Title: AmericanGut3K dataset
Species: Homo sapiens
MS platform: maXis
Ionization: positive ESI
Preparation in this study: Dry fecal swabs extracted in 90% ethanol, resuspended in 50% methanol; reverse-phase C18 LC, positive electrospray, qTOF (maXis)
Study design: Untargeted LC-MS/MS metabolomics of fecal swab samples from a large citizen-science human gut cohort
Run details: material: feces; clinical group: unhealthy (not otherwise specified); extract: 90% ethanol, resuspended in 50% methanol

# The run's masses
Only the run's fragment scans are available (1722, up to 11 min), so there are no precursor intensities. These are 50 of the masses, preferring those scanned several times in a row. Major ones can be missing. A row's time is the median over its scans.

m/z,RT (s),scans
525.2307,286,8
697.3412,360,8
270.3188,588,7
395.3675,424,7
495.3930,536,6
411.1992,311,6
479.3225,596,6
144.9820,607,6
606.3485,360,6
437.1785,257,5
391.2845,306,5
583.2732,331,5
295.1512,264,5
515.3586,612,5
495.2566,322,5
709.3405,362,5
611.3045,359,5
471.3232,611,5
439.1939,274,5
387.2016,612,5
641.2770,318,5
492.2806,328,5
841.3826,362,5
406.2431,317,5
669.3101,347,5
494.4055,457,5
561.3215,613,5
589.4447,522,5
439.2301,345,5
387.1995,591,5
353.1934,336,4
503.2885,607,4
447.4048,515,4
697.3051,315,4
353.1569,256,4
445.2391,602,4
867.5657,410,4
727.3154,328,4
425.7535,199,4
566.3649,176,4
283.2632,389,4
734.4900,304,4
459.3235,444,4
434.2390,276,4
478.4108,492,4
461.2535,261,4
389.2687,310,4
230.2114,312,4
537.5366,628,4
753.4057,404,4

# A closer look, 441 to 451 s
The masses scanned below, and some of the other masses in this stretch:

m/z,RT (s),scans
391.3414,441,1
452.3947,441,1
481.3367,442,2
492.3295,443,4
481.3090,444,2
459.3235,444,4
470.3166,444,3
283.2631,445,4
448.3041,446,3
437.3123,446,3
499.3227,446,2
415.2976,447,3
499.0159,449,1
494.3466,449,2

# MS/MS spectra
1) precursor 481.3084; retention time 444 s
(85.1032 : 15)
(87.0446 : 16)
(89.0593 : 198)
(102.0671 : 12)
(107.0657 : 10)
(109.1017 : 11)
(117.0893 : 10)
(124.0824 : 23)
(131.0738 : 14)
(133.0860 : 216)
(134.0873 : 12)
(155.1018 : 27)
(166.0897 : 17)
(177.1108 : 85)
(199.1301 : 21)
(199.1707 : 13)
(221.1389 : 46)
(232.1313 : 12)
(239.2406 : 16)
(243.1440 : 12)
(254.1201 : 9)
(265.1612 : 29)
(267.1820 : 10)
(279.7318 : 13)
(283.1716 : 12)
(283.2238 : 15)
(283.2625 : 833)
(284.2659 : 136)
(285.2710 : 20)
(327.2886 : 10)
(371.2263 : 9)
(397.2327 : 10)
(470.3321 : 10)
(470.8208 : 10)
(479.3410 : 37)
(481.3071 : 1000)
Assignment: Small ions: 89.0593 C4H9O2+. Formula: undetermined. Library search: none.

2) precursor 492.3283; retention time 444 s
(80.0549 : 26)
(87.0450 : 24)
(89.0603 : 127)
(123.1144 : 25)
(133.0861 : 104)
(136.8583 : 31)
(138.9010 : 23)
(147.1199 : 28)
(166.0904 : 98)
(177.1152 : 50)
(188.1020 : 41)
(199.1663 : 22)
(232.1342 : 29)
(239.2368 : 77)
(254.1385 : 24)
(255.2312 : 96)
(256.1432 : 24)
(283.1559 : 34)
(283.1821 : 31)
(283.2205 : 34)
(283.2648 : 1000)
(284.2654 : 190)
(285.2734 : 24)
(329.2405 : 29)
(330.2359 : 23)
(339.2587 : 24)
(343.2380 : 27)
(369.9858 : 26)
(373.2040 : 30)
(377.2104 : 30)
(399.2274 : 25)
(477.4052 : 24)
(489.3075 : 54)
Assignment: Ion formula probably C28H46NO6+. A better scan would help confirm this.

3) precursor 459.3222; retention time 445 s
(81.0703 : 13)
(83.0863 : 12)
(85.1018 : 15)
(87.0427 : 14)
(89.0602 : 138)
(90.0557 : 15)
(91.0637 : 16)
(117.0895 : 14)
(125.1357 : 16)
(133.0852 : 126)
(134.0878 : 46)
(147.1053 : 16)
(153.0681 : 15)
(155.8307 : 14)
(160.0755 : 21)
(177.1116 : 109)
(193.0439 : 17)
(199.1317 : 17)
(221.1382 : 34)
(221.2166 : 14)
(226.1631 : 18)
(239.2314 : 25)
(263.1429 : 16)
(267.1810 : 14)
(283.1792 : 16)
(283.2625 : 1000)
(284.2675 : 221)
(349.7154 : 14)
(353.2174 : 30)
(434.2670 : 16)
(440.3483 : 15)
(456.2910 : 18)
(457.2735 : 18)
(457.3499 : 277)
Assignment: Ion formula probably C27H43N2O4+. A better scan would help confirm this.
Fragment ions:
283.2625 C18H35O2+

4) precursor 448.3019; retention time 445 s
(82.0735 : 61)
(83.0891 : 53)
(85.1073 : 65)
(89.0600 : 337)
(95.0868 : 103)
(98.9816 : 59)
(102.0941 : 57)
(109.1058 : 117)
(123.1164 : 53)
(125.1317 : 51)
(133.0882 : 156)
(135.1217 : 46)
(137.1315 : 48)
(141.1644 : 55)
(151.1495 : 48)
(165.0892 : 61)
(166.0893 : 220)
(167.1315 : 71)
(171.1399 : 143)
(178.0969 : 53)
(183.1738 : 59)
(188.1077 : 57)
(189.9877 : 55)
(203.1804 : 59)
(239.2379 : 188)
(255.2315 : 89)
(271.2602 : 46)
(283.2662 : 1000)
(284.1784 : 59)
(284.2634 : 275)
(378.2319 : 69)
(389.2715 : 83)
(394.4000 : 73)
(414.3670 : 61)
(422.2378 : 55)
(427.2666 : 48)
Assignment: Small ions: 141.1644 C10H21+, 125.1317 C9H17+, 123.1164 C9H15+, 89.0600 C4H9O2+. Formula: undetermined. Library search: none.

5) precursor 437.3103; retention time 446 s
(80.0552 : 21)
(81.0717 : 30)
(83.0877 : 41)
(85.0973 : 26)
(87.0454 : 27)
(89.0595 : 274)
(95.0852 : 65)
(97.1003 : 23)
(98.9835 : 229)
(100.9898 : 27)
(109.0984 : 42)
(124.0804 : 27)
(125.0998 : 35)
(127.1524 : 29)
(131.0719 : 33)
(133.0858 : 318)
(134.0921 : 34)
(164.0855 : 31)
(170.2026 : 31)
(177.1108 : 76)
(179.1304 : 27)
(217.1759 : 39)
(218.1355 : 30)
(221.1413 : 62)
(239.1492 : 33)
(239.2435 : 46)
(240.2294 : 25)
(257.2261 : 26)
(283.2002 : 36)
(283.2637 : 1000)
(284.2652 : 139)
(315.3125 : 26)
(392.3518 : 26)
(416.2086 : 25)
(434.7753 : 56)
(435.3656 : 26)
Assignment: Small ions: 95.0852 C7H11+, 89.0595 C4H9O2+. Candidate ion formulas, none certain: C22H45O8+, score 0.42. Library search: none.

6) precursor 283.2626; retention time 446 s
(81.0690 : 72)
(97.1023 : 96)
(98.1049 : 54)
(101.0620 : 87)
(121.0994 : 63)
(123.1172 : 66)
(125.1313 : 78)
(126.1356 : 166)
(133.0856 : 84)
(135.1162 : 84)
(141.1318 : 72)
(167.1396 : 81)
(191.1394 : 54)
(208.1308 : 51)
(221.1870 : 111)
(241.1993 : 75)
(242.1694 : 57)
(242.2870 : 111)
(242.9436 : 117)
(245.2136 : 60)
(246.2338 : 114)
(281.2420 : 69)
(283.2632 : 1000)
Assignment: Ion formula probably C18H35O2+.

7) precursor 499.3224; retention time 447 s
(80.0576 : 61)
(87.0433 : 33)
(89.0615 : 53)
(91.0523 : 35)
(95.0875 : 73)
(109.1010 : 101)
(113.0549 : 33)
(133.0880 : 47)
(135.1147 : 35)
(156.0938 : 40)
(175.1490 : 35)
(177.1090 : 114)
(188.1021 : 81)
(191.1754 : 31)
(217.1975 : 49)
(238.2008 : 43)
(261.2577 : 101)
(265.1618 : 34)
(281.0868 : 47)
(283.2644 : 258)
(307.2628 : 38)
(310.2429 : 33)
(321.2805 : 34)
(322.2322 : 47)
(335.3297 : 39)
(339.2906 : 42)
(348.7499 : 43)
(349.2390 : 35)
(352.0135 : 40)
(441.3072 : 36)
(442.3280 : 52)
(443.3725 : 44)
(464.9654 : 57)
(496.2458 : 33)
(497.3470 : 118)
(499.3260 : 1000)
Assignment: Small ions: 109.1010 C8H13+, 87.0433 C4H7O2+. Formula: undetermined. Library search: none.

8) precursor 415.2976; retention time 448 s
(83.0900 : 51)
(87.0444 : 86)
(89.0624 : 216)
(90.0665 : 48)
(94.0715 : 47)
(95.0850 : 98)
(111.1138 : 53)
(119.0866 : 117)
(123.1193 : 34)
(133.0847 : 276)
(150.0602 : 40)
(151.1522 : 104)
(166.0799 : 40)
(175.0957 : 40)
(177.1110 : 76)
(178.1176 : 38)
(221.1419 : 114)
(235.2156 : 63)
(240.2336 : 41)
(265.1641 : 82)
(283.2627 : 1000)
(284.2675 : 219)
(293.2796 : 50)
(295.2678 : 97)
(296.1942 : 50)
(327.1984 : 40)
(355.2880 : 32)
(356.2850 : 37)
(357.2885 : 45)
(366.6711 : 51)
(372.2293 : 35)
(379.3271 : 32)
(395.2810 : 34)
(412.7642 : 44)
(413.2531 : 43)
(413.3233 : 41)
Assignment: Small ions: 95.0850 C7H11+, 87.0444 C4H7O2+. Formula: undetermined. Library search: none.

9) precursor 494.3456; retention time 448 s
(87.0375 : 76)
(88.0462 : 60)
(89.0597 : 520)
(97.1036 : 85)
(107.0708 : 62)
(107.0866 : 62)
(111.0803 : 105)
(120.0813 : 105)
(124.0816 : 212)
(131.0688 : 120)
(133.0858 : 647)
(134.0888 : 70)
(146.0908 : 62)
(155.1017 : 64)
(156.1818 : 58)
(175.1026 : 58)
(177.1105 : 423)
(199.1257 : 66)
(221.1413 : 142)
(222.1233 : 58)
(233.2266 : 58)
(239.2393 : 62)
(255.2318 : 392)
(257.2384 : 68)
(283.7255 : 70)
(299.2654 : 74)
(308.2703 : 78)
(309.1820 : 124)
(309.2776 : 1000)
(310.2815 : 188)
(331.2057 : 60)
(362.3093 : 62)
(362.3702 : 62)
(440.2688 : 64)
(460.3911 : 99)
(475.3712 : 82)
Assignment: Ion formula probably C28H48NO6+. A better scan would help confirm this.
Fragment ions:
309.2776 C20H37O2+
255.2318 C16H31O2+
233.2266 C17H29+
120.0813 C8H10N+
111.0803 C7H11O+
107.0708 C4H11O3+

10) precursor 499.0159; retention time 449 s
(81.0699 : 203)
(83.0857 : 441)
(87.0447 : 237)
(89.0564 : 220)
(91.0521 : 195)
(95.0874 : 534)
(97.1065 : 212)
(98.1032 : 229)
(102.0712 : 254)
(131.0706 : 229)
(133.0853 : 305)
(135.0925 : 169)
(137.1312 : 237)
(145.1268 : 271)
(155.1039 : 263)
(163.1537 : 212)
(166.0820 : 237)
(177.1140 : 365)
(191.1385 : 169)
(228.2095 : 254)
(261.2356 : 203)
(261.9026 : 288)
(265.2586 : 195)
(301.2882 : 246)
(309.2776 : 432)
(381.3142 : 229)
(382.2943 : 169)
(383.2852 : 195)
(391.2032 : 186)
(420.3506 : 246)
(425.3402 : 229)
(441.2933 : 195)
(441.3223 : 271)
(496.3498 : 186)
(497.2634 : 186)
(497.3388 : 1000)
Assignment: Small ions: 131.0706 C6H11O3+, 87.0447 C4H7O2+, 83.0857 C6H11+, 81.0699 C6H9+. Formula: undetermined. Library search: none.

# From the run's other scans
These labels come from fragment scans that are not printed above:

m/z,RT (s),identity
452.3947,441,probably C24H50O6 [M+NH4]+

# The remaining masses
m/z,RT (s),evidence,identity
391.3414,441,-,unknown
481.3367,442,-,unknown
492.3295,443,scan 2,tentatively C28H46NO6+
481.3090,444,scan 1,unknown
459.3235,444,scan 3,tentatively C27H43N2O4+
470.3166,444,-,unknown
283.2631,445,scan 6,tentatively C18H35O2+
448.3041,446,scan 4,unknown
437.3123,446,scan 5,unknown
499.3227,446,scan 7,unknown
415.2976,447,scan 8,unknown
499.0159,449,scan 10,unknown
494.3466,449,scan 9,tentatively C28H48NO6+